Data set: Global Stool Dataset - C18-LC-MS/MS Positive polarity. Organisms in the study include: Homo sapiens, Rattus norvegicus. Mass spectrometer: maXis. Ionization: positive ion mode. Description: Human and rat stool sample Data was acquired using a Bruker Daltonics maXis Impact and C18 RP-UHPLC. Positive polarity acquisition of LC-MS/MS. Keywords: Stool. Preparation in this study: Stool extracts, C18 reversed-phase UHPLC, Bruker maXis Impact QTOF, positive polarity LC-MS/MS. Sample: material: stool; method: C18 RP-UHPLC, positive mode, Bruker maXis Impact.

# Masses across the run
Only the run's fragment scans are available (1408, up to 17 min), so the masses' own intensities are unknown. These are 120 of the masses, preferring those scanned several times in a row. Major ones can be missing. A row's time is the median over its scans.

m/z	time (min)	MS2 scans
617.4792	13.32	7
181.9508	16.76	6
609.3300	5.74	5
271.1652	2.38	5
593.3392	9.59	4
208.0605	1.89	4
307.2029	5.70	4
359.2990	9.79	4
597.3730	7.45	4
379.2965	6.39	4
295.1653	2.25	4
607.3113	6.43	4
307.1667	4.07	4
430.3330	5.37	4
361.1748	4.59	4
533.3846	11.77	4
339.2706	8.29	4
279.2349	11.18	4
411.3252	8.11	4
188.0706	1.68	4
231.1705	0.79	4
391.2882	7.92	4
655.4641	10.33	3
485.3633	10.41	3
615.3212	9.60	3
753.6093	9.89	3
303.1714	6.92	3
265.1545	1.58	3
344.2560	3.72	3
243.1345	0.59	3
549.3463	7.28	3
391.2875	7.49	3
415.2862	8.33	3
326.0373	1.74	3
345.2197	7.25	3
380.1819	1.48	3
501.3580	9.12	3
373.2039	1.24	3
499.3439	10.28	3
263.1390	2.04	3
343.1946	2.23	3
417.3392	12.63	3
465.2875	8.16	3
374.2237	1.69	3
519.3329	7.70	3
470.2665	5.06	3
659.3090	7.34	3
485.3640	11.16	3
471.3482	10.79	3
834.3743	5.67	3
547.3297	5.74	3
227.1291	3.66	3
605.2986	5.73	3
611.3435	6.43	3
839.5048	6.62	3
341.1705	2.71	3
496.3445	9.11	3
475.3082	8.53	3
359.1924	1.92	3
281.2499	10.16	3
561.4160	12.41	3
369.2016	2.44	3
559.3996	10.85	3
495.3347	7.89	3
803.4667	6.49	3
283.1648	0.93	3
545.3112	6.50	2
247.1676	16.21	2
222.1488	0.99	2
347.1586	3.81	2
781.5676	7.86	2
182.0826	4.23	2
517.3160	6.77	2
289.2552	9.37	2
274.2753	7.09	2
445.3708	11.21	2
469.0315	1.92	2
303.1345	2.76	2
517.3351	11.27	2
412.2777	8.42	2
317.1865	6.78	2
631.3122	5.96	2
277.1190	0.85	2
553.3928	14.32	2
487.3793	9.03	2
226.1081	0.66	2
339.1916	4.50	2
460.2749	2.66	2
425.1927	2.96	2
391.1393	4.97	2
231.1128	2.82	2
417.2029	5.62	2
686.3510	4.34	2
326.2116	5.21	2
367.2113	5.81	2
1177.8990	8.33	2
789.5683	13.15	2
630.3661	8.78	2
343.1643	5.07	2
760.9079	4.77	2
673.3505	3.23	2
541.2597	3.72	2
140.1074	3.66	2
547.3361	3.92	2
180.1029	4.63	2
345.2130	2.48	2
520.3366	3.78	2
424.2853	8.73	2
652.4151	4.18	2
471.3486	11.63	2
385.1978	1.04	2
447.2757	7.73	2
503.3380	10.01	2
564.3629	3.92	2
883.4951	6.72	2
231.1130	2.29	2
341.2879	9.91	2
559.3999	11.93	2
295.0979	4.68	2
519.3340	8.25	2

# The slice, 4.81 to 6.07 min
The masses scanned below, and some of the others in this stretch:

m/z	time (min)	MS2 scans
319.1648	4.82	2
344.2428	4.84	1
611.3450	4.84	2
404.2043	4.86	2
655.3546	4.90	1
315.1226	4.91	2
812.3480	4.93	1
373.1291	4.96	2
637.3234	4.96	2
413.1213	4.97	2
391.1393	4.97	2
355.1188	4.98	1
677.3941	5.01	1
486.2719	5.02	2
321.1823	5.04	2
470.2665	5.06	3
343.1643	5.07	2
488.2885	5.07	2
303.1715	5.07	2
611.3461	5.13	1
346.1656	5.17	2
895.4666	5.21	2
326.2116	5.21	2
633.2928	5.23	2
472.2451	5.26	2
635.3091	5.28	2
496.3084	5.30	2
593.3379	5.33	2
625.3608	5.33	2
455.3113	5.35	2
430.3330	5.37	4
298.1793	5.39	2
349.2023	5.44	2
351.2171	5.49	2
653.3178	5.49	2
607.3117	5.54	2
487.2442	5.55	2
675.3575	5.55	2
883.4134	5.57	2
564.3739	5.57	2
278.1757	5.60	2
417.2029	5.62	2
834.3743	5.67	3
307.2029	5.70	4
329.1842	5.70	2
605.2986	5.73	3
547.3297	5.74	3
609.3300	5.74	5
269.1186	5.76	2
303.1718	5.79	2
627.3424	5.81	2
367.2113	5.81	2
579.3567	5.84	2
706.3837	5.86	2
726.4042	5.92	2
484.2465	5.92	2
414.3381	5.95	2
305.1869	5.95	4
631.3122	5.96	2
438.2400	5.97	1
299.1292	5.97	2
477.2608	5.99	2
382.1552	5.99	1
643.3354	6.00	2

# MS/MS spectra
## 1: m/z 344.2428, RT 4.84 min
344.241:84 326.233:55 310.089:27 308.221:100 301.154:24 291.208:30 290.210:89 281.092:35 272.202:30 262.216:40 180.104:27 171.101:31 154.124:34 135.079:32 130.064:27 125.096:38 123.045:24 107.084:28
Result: Precursor loses H2O to 326.233, 2 H2O to 308.221, 3 H2O to 290.210. Tentative formulas, best first: C18H34NO5+ 0.61. The first would be C18H33NO5 as [M+H]+. Under C18H34NO5+: fragments: 326.233 C18H32NO4+, 308.221 C18H30NO3+, 272.202 C18H26NO+, 171.101 C9H15O3+, 154.124 C9H16NO+, 130.064 C9H8N+, 125.096 C8H13O+, 123.045 C7H7O2+. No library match.

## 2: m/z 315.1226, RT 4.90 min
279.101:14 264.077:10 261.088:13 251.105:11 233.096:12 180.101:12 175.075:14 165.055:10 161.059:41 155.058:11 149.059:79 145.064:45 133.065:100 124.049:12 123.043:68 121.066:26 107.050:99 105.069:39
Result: Ion C18H19O5+, likely [M+H]+ of C18H18O5; structure open. Estimated probability 0.90.
Annotated peaks: 279.101 C18H15O3+ loss of 2 H2O; 233.096 C17H13O+; 175.075 C11H11O2+; 165.055 C9H9O3+; 161.059 C10H9O2+; 149.059 C9H9O2+; 145.064 C10H9O+; 133.065 C9H9O+; 123.043 C7H7O2+; 121.066 C8H9O+; 107.050 C7H7O+; 105.069 C8H9+
Chance of each structure for C18H18O5 [M+H]+: 5-Hydroxyenterolactone, O=C1OCC(Cc2cccc(O)c2)C1Cc1cc(O)cc(O)c1 (21%); 4'-Hydroxyenterolactone, O=C1OCC(Cc2ccc(O)c(O)c2)C1Cc1cccc(O)c1 (10%); 4-Hydroxyenterolactone, O=C1OCC(Cc2cccc(O)c2)C1Cc1ccc(O)c(O)c1 (8%); 2-Hydroxyenterolactone, O=C1OCC(Cc2cccc(O)c2)C1Cc1cccc(O)c1O (4%); 6-Hydroxyenterolactone, O=C1OCC(Cc2cccc(O)c2)C1Cc1cc(O)ccc1O (4%); something else (53%)

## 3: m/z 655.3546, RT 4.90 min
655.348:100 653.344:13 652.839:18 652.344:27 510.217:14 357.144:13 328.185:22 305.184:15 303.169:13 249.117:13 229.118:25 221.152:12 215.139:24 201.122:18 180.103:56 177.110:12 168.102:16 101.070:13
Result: By mass alone: 101.070 C4H9N2O+. No formula scored well. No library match.

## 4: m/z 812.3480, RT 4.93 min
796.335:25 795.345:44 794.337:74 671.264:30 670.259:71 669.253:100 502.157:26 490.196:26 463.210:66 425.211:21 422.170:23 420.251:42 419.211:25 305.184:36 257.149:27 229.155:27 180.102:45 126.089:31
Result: Precursor loses H2O to 794.337. No formula scored well. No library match.

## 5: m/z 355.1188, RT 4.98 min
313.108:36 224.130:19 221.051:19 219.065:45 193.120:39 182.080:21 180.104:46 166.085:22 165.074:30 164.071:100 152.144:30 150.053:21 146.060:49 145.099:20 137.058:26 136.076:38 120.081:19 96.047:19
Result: Precursor loses C2H2O to 313.108. By mass alone: 96.047 C5H6NO+. No formula scored well. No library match.

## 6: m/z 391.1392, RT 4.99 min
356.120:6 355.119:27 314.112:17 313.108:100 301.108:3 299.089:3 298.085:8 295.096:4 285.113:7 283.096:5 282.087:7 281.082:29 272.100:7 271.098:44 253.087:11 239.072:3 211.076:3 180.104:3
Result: Ion C20H23O8+, likely [M+H]+ of C20H22O8; structure open. Estimated probability 0.83.
Annotated peaks: 355.119 C20H19O6+ loss of 2 H2O; 313.108 C18H17O5+ loss of C2H6O3; 295.096 C18H15O4+; 285.113 C17H17O4+; 283.096 C17H15O4+; 281.082 C17H13O4+; 271.098 C16H15O4+; 253.087 C16H13O3+
Chance of each structure for C20H22O8 [M+H]+: COc1cc(CCC(=O)O)cc(-c2cc(CCC(=O)O)cc(OC)c2O)c1O (30%); COc1ccc(-c2c(CCC(=O)O)cc(OC)c(OC)c2OC)c(C(=O)O)c1 (4%); something else (66%)

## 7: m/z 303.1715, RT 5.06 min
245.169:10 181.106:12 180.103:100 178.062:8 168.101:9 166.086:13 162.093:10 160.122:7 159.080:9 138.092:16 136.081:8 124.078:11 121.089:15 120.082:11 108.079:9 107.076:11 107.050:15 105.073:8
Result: Ion formula C17H23N2O3+; adduct and structure open. Another ion of the same compound would help confirm this. Estimated probability 0.94.
Annotated peaks: 245.169 C15H21N2O+ loss of C2H2O2; 168.101 C9H14NO2+; 166.086 C9H12NO2+; 162.093 C10H12NO+; 159.080 C11H11O+; 138.092 C8H12NO+; 124.078 C7H10NO+; 120.082 C8H10N+; 107.050 C7H7O+

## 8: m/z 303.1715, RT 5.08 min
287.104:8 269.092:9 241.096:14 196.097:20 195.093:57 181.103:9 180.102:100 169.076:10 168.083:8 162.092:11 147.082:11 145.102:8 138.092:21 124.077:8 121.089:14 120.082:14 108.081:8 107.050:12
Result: Ion formula C17H23N2O3+; adduct and structure open. Another ion of the same compound would help confirm this. Estimated probability 0.91.
Annotated peaks: 241.096 C14H13N2O2+; 169.076 C11H9N2+; 168.083 C12H10N+; 162.092 C10H12NO+; 147.082 C10H11O+; 145.102 C11H13+; 138.092 C8H12NO+; 124.077 C7H10NO+; 120.082 C8H10N+; 108.081 C7H10N+; 107.050 C7H7O+

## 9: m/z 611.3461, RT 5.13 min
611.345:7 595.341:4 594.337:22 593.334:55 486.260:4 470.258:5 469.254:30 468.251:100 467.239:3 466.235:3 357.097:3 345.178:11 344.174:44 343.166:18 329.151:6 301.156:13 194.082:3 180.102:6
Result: Ion C33H47N4O7+, likely [M+H]+ of C33H46N4O7; structure open. Estimated probability 0.99.
Annotated peaks: 611.345 precursor; 593.334 C33H45N4O6+ loss of H2O; 301.156 C17H21N2O3+
Chance of each structure for C33H46N4O7 [M+H]+: CCC1C(C=C2NC(Cc3[nH]c(CC4NC(=O)C(C(C)O)=C4C)c(C)c3CCC(=O)O)=C(CCC(=O)O)C2C)NC(=O)C1C (6%); CC=C1C(O)NC(Cc2[nH]c(C=c3[nH]c(=C(O)C4NC(=O)C(C)C4CC)c(C)c3CCC(=O)O)c(CCC(=O)O)c2C)C1C (6%); something else (88%)

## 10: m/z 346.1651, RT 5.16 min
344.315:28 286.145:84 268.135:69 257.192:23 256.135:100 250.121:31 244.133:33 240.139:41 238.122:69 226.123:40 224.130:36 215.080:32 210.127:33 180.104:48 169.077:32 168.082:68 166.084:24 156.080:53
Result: Precursor loses C2H4O2 to 286.145. Tentative formulas, best first: C19H24NO5+ 0.77. The first would be C19H23NO5 as [M+H]+. Under C19H24NO5+: assigned ions: 286.145 C17H20NO3+, 268.135 C17H18NO2+, 256.135 C16H18NO2+, 244.133 C15H18NO2+, 240.139 C16H18NO+, 238.122 C16H16NO+, 226.123 C15H16NO+, 224.130 C12H18NO3+, 168.082 C12H10N+, 156.080 C11H10N+. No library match.

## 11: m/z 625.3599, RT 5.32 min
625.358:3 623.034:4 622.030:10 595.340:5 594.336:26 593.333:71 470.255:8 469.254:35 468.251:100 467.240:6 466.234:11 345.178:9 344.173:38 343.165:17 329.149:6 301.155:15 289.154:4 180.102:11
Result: Ion C34H49N4O7+, likely [M+H]+ of C34H48N4O7; structure open. Estimated probability 0.94.
Annotated peaks: 625.358 precursor; 593.333 C33H45N4O6+ loss of CH4O; 466.234 C26H32N3O5+; 344.173 C16H26NO7+

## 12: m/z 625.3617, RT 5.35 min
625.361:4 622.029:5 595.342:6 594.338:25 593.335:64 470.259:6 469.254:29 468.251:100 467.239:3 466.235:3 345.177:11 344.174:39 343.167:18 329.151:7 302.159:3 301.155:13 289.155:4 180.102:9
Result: Ion C34H49N4O7+, likely [M+H]+ of C34H48N4O7; structure open. Estimated probability 0.94. Likely class: Tetrapyrroles and derivatives.
Annotated peaks: 593.335 C33H45N4O6+ loss of CH4O

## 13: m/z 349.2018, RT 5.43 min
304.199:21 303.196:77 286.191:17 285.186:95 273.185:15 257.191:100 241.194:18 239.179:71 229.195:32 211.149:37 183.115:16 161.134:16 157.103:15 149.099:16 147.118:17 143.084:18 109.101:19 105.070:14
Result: Ion C20H29O5+, likely [M+H]+ of C20H28O5; structure open. Estimated probability 0.91.
Annotated peaks: 303.196 C19H27O3+ loss of CH2O2; 285.186 C19H25O2+ loss of CH2O2 + H2O; 273.185 C18H25O2+ loss of C2H4O3; 257.191 C18H25O+ loss of C2H4O4; 241.194 C18H25+; 239.179 C18H23+; 229.195 C17H25+; 211.149 C16H19+; 161.134 C12H17+; 157.103 C12H13+; 149.099 C10H13O+; 147.118 C11H15+; 109.101 C8H13+; 105.070 C8H9+
Chance of each structure for C20H28O5 [M+H]+: Gibberellin A53, C=C1CC23CC1(O)CCC2C1(C)CCCC(C)(C(=O)O)C1C3C(=O)O (14%); C=C1CC23CC1CCC2C1(CO)CCCC(C)(C(=O)O)C1C3C(=O)O (13%); Gibberellin A14, C=C1CC23CC1CCC2C1(C)CCC(O)C(C)(C(=O)O)C1C3C(=O)O (8%); C=C1CC23CC1CCC2C1(C)CCCC(C)(C(=O)O)C1(O)C3C(=O)O (4%); something else (61%)

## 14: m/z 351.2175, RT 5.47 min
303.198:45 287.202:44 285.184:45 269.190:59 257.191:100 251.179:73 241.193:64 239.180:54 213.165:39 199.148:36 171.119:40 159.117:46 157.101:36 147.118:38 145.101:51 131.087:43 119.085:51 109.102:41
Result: Ion C20H31O5+, likely [M+H]+ of C20H30O5; structure open. Estimated probability 0.92.
Annotated peaks: 303.198 C19H27O3+ loss of CH4O2; 287.202 C19H27O2+ loss of CH2O2 + H2O; 285.184 C19H25O2+; 269.190 C19H25O+; 257.191 C18H25O+ loss of C2H6O4; 251.179 C19H23+; 239.180 C18H23+; 213.165 C16H21+; 199.148 C15H19+; 171.119 C13H15+; 159.117 C12H15+; 157.101 C12H13+; 147.118 C11H15+; 145.101 C11H13+; 131.087 C10H11+; 119.085 C9H11+; 109.102 C8H13+
Chance of each structure for C20H30O5 [M+H]+: CC1C2=CC(=O)OC2(O)CC2C1C(O)CC1C(C)(CO)CCCC21C (6%); CC1(C(=O)O)CCCC2(C)C3CC(O)C4(CO)CC3(CCC12)CC4=O (5%); CC1(C(=O)O)CCCC2(C)C1CCC13CC(=O)C(CO)(CCC21)C3O (4%); CC1(C(=O)O)CCCC2(C)C1CC(O)C13CC(=O)C(CO)(CCC21)C3 (3%); something else (82%)

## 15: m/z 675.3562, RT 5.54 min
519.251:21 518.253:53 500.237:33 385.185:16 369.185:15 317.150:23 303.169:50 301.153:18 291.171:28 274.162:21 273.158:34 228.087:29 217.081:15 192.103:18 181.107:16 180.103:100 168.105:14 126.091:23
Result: No formula scored well. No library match.

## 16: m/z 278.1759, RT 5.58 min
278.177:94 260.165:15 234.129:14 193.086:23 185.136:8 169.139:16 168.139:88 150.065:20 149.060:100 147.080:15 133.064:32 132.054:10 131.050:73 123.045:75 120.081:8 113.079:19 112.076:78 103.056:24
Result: Ion C16H24NO3+, likely [M+H]+ of C16H23NO3; structure open. Estimated probability 0.79.
Annotated peaks: 278.177 precursor; 260.165 C16H22NO2+ loss of H2O; 193.086 C11H13O3+ loss of C5H11N; 185.136 C14H17+ loss of C2H7NO3; 168.139 C10H18NO+; 149.060 C9H9O2+; 147.080 C10H11O+; 133.064 C9H9O+; 131.050 C9H7O+; 123.045 C7H7O2+; 120.081 C8H10N+; 112.076 C6H10NO+; 103.056 C8H7+
Chance of each structure for C16H23NO3 [M+H]+: O=C(CCCCc1ccc(O)c(O)c1)N1CCCCC1 (44%); something else (56%)

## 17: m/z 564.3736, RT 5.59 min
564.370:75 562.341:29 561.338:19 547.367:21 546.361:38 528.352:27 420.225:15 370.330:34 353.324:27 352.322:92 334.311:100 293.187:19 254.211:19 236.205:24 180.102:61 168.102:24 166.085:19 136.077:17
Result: Precursor loses H2O to 546.361, 2 H2O to 528.352. No formula scored well. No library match.

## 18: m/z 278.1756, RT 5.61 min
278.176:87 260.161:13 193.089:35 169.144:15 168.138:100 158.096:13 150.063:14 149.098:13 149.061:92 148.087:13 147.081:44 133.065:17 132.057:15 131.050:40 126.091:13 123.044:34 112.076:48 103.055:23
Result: Ion C16H24NO3+, likely [M+H]+ of C16H23NO3; structure open. Estimated probability 0.77.
Annotated peaks: 278.176 precursor; 193.089 C11H13O3+ loss of C5H11N; 168.138 C10H18NO+; 158.096 C11H12N+; 149.098 C10H13O+; 149.061 C9H9O2+; 147.081 C10H11O+; 133.065 C9H9O+; 131.050 C9H7O+; 126.091 C7H12NO+; 123.044 C7H7O2+; 112.076 C6H10NO+; 103.055 C8H7+
Chance of each structure for C16H23NO3 [M+H]+: O=C(CCCCc1ccc(O)c(O)c1)N1CCCCC1 (44%); something else (56%)

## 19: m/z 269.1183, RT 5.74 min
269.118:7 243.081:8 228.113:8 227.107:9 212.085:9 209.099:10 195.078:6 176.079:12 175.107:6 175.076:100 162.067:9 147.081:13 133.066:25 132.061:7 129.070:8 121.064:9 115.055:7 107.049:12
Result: Ion formula C17H17O3+; adduct and structure open. Estimated probability 1.00.
Annotated peaks: 269.118 precursor; 227.107 C15H15O2+ loss of C2H2O; 209.099 C15H13O+ loss of C2H4O2; 175.076 C11H11O2+ loss of C6H6O; 147.081 C10H11O+; 133.066 C9H9O+; 129.070 C10H9+; 121.064 C8H9O+; 115.055 C9H7+; 107.049 C7H7O+

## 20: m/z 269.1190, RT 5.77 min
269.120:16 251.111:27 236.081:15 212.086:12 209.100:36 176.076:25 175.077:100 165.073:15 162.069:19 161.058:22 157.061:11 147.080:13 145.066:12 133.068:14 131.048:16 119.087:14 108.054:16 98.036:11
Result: Ion formula C17H17O3+; adduct and structure open. Estimated probability 0.94.
Annotated peaks: 269.120 precursor; 209.100 C15H13O+ loss of C2H4O2; 175.077 C11H11O2+ loss of C6H6O; 165.073 C13H9+; 147.080 C10H11O+; 145.066 C10H9O+; 131.048 C9H7O+; 119.087 C9H11+

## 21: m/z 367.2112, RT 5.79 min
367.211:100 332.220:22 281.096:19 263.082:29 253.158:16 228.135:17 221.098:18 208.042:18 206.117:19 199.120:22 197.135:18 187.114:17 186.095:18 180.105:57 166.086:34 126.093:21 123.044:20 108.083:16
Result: By mass alone: 108.083 C7H10N+. No formula scored well. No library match.

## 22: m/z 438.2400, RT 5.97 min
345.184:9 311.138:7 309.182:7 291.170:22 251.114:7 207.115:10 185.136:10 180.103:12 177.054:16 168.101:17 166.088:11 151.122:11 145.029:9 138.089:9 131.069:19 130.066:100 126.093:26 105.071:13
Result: Tentative formulas, best first: C25H32N3O4+ 0.12. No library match.

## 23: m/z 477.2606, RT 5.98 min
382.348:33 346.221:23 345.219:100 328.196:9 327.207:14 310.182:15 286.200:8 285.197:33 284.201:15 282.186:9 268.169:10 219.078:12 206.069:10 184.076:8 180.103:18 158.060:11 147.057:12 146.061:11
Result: Best ion formula, uncertain: C25H37N2O7+. Estimated probability 0.53.
Annotated peaks: 345.219 C20H29N2O3+; 327.207 C20H27N2O2+; 310.182 C20H24NO2+; 285.197 C18H25N2O+; 284.201 C19H26NO+; 282.186 C19H24NO+; 219.078 C11H11N2O3+; 206.069 C7H12NO6+; 184.076 C12H10NO+; 158.060 C10H8NO+; 147.057 C8H7N2O+; 146.061 C9H8NO+

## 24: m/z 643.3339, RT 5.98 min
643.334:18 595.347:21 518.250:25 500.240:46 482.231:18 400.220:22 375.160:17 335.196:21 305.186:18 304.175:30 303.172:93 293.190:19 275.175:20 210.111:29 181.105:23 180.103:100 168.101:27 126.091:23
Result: Tentative formulas, best first: C40H43N4O4+ 0.10. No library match.

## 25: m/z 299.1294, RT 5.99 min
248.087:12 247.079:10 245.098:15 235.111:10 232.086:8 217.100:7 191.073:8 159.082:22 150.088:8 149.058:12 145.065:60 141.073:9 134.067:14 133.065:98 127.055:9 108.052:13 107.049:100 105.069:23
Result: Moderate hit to Enterolactone, O=C1OCC(Cc2cccc(O)c2)C1Cc1cccc(O)c1; C18H18O4 as [M+H]+. The formula is firmer than the structure.
Annotated peaks: 247.079 C17H11O2+; 245.098 C18H13O+ loss of 3 H2O; 217.100 C17H13+; 159.082 C11H11O+; 145.065 C10H9O+; 133.065 C9H9O+; 127.055 C10H7+; 107.049 C7H7O+; 105.069 C8H9+

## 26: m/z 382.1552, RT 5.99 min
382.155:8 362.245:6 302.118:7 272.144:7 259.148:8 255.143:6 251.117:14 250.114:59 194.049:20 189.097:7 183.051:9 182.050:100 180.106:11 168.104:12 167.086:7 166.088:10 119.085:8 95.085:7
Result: [M+H]+ of C16H23N5O4S, probably CSc1nc(NCC=C(C)C)c2ncn(C3OC(CO)C(O)C3O)c2n1. Estimated probability 0.70.
Annotated peaks: 382.155 precursor; 272.144 C12H22N3O2S+; 250.114 C11H16N5S+; 168.104 C9H14NO2+; 166.088 C9H12NO2+; 119.085 C9H11+; 95.085 C7H11+
Chance of each structure for C16H23N5O4S [M+H]+: CSc1nc(NCC=C(C)C)c2ncn(C3OC(CO)C(O)C3O)c2n1 (70%); something else (30%)

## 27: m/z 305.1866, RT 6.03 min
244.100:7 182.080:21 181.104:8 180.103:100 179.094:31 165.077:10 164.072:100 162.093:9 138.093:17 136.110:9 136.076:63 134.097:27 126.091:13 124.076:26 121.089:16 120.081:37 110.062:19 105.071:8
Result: Best ion formula, uncertain: C17H25N2O3+. This spectrum alone may not be enough to confirm it. Estimated probability 0.63.
Annotated peaks: 164.072 C9H10NO2+; 162.093 C10H12NO+; 138.093 C8H12NO+; 136.076 C8H10NO+; 134.097 C9H12N+; 126.091 C7H12NO+; 124.076 C7H10NO+; 120.081 C8H10N+; 110.062 C6H8NO+; 105.071 C8H9+
Chance of each structure for C17H24N2O3 [M+H]+: CC(NC(Cc1ccccc1)C(=O)O)C(=O)NC1CCCC1 (in silico) (10%); something else (90%)

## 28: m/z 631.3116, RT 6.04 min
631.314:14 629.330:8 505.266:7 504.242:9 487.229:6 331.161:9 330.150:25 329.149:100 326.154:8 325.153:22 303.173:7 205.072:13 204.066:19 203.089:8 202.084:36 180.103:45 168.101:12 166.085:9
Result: Ion C33H44N4NaO7+, likely [M+Na]+ of C33H44N4O7; structure open. Estimated probability 0.77. Likely class: Tetrapyrroles and derivatives. Another ion of the same compound would help confirm this.

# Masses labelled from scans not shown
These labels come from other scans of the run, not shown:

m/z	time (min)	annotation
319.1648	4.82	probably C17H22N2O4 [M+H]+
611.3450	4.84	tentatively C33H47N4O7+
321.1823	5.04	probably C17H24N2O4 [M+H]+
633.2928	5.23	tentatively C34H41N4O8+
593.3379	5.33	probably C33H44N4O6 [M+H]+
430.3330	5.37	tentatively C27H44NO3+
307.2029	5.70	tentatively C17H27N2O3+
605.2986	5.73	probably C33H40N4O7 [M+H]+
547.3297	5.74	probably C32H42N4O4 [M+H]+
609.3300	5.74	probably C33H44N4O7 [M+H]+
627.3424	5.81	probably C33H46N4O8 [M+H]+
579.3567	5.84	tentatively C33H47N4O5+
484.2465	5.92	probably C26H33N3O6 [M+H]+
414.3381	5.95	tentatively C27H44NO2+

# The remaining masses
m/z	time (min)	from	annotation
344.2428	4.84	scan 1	unlabelled
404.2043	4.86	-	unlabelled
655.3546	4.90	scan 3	unlabelled
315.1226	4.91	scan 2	probably C18H18O5 [M+H]+
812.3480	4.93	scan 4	unlabelled
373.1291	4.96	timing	probably [M+H-H2O]+ of the molecule that gives 391.1393 (C20H22O8)
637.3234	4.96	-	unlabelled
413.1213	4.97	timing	probably [M+Na]+ of the molecule that gives 391.1393 (C20H22O8)
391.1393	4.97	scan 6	probably C20H22O8 [M+H]+
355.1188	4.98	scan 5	unlabelled
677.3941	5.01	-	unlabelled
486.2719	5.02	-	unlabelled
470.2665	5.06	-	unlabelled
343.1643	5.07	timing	probably [M+Na]+ of the molecule that gives 321.1823 (C17H24N2O4)
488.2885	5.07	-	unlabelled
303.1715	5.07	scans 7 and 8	probably C17H23N2O3+
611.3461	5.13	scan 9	probably C33H46N4O7 [M+H]+
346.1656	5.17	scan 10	unlabelled
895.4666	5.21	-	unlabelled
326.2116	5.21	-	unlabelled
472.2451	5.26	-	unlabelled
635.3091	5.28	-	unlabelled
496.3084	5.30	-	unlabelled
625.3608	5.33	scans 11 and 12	probably C34H48N4O7 [M+H]+
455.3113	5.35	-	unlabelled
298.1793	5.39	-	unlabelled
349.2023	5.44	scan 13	probably C20H28O5 [M+H]+
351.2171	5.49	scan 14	probably C20H30O5 [M+H]+
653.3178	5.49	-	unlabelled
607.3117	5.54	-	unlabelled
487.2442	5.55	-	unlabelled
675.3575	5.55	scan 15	unlabelled
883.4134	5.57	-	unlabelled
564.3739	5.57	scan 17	unlabelled
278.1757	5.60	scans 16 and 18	probably C16H23NO3 [M+H]+
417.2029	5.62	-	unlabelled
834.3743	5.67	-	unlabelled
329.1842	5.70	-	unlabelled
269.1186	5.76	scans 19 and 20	C17H17O3+
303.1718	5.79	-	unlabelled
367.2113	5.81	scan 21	unlabelled
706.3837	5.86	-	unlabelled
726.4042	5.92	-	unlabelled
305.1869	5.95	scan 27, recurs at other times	tentatively C17H25N2O3+ (perhaps background, or a peak's tail)
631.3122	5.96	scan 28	probably C33H44N4O7 [M+Na]+
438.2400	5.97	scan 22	unlabelled
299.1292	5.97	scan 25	tentatively Enterolactone or an isomer, C18H18O4 [M+H]+
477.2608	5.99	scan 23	tentatively C25H37N2O7+
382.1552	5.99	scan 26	likely CSc1nc(NCC=C(C)C)c2ncn(C3OC(CO)C(O)C3O)c2n1, C16H23N5O4S [M+H]+
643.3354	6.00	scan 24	unlabelled

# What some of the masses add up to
- At 4.97 min, 3 masses probably come from one molecule, C20H22O8: 391.1393 [M+H]+, 413.1213 [M+Na]+ and 373.1291 [M+H-H2O]+.
- At 5.04 min, 2 masses probably come from one molecule, C17H24N2O4: 321.1823 [M+H]+ and 343.1643 [M+Na]+.